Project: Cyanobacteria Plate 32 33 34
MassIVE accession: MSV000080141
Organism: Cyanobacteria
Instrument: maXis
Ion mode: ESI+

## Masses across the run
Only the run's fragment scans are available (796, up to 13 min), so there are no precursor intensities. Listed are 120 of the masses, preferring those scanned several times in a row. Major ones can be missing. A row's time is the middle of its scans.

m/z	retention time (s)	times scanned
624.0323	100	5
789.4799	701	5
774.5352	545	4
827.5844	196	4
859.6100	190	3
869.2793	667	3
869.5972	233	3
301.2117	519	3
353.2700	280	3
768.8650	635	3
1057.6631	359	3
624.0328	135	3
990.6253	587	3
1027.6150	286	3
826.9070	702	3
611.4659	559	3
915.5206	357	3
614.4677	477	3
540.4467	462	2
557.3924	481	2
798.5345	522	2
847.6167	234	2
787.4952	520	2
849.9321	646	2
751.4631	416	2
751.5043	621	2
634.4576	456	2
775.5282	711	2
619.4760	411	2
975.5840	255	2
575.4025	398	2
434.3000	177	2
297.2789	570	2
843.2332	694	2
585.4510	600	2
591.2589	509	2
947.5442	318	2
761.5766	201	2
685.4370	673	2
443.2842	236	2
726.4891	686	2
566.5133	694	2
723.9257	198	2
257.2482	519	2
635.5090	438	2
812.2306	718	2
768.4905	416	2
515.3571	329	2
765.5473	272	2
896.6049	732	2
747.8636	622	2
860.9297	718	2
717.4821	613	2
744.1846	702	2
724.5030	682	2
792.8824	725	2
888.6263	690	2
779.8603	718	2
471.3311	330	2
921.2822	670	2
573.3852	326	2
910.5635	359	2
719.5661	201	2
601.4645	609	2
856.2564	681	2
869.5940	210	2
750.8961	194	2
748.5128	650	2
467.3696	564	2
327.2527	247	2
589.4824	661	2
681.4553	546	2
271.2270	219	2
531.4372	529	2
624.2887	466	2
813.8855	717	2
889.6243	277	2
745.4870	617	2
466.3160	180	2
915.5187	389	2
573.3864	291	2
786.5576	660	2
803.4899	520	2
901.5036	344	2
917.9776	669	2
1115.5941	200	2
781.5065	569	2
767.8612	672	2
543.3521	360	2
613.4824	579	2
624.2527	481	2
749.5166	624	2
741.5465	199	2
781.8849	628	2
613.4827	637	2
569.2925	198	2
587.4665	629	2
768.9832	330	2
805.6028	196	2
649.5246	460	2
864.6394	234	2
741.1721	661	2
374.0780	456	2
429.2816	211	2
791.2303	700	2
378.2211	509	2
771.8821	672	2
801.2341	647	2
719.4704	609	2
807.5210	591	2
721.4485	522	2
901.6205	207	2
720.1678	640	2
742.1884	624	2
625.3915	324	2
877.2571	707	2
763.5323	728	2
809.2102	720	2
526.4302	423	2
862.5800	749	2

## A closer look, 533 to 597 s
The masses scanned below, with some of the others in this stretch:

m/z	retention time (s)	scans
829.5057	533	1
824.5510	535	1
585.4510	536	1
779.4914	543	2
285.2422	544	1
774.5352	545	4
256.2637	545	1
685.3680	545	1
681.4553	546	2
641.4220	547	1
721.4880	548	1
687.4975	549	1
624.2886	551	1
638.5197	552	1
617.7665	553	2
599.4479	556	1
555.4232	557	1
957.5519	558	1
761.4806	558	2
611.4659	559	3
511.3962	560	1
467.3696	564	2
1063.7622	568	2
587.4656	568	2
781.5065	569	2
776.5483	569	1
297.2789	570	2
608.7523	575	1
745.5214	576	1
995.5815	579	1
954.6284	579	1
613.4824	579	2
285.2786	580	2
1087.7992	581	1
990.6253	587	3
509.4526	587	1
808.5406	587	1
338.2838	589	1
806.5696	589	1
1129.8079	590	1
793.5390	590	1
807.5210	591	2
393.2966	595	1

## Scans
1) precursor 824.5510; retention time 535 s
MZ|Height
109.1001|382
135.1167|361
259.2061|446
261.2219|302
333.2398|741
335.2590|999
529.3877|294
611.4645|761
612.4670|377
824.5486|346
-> Low-mass fragments fit 135.1167 C10H15+.

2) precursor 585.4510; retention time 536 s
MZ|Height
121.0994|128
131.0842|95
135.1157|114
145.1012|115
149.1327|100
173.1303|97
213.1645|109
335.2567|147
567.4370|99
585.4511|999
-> Ion formula probably C37H61O5+.

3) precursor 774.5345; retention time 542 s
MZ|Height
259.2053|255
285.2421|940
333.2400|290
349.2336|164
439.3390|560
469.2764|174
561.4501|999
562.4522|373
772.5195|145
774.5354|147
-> Not annotated.

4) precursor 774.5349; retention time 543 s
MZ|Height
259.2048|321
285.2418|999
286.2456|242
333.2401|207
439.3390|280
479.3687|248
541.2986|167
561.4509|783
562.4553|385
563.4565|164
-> No annotation.

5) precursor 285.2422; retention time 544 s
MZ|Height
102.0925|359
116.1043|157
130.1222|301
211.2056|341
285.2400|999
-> Ion formula probably C17H33O3+.

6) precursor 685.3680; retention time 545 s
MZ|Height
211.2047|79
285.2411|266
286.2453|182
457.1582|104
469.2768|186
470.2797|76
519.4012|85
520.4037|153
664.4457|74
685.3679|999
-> No annotation.

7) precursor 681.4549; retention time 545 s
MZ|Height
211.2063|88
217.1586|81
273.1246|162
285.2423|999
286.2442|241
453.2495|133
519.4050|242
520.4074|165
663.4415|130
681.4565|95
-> Best formula C33H55F3N10O2 as [M+H]+; not identified further.
Peak formulas, by exact mass: 681.4565: precursor | 663.4415: C33H54F3N10O+ (H2O lost) | 453.2495: C23H32F3N4O2+ | 273.1246: C13H14FN6+ | 211.2063: C14H27O+

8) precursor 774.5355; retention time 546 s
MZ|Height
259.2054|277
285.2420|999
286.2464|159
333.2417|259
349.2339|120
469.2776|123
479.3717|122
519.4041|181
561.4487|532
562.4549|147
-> No annotation.

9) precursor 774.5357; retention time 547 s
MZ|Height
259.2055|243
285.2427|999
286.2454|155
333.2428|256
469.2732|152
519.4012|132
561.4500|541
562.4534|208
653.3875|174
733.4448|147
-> No annotation.

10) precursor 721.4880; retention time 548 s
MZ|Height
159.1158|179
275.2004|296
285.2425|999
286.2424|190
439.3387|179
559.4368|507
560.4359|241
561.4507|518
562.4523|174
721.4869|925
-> Ion formula probably C41H69O10+. Estimated probability 0.60.
Peak formulas, by exact mass: 721.4869: precursor | 561.4507: C35H61O5+ | 559.4368: C35H59O5+ | 439.3387: C26H47O5+ | 285.2425: C17H33O3+ | 275.2004: C18H27O2+ | 159.1158: C12H15+

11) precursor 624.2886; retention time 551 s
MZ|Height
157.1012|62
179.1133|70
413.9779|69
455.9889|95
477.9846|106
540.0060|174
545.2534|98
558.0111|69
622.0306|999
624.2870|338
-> Low-mass fragments fit 157.1012 C12H13+.

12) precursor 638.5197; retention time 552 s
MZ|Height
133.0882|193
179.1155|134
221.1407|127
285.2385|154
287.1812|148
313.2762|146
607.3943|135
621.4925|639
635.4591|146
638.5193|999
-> Ion formula C34H72NO9+; adduct and structure open. This scan alone may not settle the call.

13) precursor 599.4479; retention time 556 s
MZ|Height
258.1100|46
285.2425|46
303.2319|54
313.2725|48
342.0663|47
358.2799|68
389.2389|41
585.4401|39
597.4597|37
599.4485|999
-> Ion formula probably C32H64NaO8+. This ion alone may not settle the call.

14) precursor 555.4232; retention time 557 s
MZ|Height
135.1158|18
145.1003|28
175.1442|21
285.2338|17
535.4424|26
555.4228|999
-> Ion formula probably C30H60NaO7+. This ion alone may not settle the call.

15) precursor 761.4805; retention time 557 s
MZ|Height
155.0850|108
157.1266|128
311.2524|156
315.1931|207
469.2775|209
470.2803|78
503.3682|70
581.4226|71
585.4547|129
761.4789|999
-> Low-mass fragments fit 155.0850 C12H11+.

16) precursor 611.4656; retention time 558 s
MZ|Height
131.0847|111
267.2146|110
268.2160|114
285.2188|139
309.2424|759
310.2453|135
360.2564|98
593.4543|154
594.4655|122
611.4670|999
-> Ion formula probably C39H63O5+.
Peak formulas, by exact mass: 611.4670: precursor | 594.4655: C39H62O4+• | 593.4543: C39H61O4+ (H2O lost) | 309.2424: C19H33O3+ | 131.0847: C10H11+

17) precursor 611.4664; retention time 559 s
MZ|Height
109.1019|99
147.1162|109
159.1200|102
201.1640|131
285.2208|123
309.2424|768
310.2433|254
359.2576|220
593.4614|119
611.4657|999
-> Ion formula probably C39H63O5+.
Peak formulas, by exact mass: 611.4657: precursor | 359.2576: C23H35O3+ | 309.2424: C19H33O3+ | 285.2208: C20H29O+ | 201.1640: C15H21+ | 147.1162: C11H15+ | 109.1019: C8H13+

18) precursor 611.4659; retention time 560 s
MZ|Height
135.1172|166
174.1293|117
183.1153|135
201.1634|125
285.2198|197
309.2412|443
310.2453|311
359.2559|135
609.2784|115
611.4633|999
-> Ion formula probably C39H63O5+.

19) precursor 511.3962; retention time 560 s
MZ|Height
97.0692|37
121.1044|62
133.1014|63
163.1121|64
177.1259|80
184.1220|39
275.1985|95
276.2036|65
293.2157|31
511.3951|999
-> Ion formula probably C28H56NaO6+. This ion alone may not settle the call. Estimated probability 0.64.
Peak formulas, by exact mass: 511.3951: precursor | 177.1259: C10H18NaO+ | 163.1121: C11H15O+ | 133.1014: C10H13+

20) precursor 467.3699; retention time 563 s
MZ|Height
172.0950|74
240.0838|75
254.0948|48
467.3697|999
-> Ion formula probably C26H52NaO5+. This ion alone may not settle the call.

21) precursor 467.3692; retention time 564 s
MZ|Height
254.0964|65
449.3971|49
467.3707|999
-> Ion formula probably C26H52NaO5+. This ion alone may not settle the call.

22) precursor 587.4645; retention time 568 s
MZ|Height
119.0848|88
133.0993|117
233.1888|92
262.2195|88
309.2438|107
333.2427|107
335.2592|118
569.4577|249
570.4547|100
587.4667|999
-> Ion formula probably C37H63O5+. This scan alone may not settle the call. Estimated probability 0.69.
Peak formulas, by exact mass: 587.4667: precursor | 569.4577: C37H61O4+ (H2O lost) | 335.2592: C21H35O3+ | 333.2427: C21H33O3+ | 309.2438: C19H33O3+ | 233.1888: C16H25O+ | 119.0848: C9H11+

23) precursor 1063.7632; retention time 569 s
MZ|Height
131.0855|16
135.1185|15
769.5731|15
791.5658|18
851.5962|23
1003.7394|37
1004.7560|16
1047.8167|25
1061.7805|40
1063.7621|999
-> Mass differences fit C2H4O2 to 1003.7394. Low-mass fragments fit 131.0855 C10H11+.

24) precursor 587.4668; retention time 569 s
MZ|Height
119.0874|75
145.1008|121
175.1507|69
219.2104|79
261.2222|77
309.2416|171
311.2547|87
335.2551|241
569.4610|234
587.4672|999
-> Ion formula probably C37H63O5+. This scan alone may not settle the call.

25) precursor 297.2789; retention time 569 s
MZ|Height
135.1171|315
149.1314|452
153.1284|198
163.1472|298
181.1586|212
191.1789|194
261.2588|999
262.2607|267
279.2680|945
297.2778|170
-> Ion formula C19H37O2+; adduct and structure open. Estimated probability 1.00.
Peak formulas, by exact mass: 297.2778: precursor | 279.2680: C19H35O+ (H2O lost) | 261.2588: C19H33+ (2 H2O lost) | 181.1586: C12H21O+ | 163.1472: C12H19+ | 149.1314: C11H17+ | 135.1171: C10H15+

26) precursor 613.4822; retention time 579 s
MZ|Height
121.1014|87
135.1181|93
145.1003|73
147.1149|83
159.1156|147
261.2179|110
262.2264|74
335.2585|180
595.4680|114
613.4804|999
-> Ion formula probably C39H65O5+. This scan alone may not settle the call.

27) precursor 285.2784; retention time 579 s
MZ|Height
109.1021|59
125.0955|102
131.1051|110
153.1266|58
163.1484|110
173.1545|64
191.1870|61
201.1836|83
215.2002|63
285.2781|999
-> Ion formula C18H37O2+; adduct and structure open. Estimated probability 0.98. Likely class: Fatty Acyls.
Peak formulas, by exact mass: 285.2781: precursor | 215.2002: C13H27O2+ (C5H10 lost) | 201.1836: C12H25O2+ (C6H12 lost) | 173.1545: C10H21O2+ | 153.1266: C10H17O+ | 125.0955: C8H13O+ | 109.1021: C8H13+

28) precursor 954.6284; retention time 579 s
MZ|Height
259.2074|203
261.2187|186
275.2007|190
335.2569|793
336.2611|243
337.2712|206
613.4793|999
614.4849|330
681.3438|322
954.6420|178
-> No confident match or formula.

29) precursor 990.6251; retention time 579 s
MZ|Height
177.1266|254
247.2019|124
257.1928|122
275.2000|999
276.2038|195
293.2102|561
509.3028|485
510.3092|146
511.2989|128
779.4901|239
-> Not annotated.

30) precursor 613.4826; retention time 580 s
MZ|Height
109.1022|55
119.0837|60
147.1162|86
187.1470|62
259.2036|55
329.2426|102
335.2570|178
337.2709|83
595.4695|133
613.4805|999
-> Ion formula probably C39H65O5+.
Peak formulas, by exact mass: 613.4805: precursor | 595.4695: C39H63O4+ (H2O lost) | 335.2570: C21H35O3+ | 187.1470: C14H19+ | 147.1162: C11H15+ | 109.1022: C8H13+

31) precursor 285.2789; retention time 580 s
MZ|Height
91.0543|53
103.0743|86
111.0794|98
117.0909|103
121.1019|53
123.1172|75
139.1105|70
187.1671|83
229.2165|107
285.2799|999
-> [M+H]+ of C18H36O2; probably stearic acid, CCCCCCCCCCCCCCCCCC(=O)O or a near isomer. Estimated probability 0.78. Likely class: Fatty Acyls.
Peak formulas, by exact mass: 285.2799: precursor | 229.2165: C14H29O2+ (C4H8 lost) | 123.1172: C9H15+ | 121.1019: C9H13+ | 117.0909: C6H13O2+ | 111.0794: C7H11O+ | 103.0743: C5H11O2+

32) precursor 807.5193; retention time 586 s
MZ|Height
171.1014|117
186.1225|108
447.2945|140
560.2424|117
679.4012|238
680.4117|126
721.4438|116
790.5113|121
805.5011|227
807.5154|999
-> Unassigned.

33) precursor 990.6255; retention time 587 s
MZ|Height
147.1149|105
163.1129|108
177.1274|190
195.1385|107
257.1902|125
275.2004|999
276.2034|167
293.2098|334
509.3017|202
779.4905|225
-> No confident match or formula.

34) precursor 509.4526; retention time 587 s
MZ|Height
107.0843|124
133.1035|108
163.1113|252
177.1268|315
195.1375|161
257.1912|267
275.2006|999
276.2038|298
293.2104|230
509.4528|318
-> Unassigned.

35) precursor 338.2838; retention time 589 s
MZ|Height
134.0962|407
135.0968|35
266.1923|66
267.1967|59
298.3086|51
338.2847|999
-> Likely CC(C)(C)CC(C)(C)c1ccc(Nc2ccc(C(C)(C)C)cc2)cc1 (C24H35N, [M+H]+). Estimated probability 0.74. Likely class: Benzene and substituted derivatives.
Peak formulas, by exact mass: 338.2847: precursor | 267.1967: C19H25N+• | 134.0962: C9H12N+
Possible structures for C24H35N [M+H]+ (probability): CC(C)(C)CC(C)(C)c1ccc(Nc2ccc(C(C)(C)C)cc2)cc1 0.74 | something else 0.26

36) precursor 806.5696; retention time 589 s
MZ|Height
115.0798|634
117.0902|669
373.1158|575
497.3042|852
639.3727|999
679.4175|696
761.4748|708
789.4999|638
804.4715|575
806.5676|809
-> Ion formula probably C46H81NO8P+. This scan alone may not settle the call.

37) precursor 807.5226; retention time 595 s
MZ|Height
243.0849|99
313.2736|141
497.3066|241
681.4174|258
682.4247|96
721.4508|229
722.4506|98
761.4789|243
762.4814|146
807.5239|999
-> Mass differences fit C2H6O to 761.4789.

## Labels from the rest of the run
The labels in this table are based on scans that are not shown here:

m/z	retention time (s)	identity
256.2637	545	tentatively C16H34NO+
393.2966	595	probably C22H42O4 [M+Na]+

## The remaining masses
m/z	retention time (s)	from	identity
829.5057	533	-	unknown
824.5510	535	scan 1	unknown
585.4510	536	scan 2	tentatively C37H61O5+
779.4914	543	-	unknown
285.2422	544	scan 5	tentatively C17H33O3+
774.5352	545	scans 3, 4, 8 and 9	unknown
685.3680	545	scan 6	unknown
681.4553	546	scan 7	probably C33H55F3N10O2 [M+H]+
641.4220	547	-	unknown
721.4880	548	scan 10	tentatively C41H69O10+
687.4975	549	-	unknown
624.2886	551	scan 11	unknown
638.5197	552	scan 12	probably C34H72NO9+
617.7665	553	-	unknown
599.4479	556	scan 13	tentatively C32H64NaO8+
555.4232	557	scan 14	tentatively C30H60NaO7+
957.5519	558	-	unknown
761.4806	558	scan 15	unknown
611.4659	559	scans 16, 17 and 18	tentatively C39H63O5+
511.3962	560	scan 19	tentatively C28H56NaO6+
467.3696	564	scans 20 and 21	tentatively C26H52NaO5+
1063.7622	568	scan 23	unknown
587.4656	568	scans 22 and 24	tentatively C37H63O5+
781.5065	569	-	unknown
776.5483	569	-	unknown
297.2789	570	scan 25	C19H37O2+
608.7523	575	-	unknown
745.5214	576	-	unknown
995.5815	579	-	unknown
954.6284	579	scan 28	unknown
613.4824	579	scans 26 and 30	tentatively C39H65O5+
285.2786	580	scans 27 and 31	likely stearic acid or an isomer, C18H36O2 [M+H]+
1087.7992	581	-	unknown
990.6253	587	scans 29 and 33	unknown
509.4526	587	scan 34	unknown
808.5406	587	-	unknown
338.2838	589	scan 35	likely CC(C)(C)CC(C)(C)c1ccc(Nc2ccc(C(C)(C)C)cc2)cc1, C24H35N [M+H]+, usually a lab contaminant
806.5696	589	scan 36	tentatively C46H81NO8P+
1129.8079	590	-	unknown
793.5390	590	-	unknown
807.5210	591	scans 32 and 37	unknown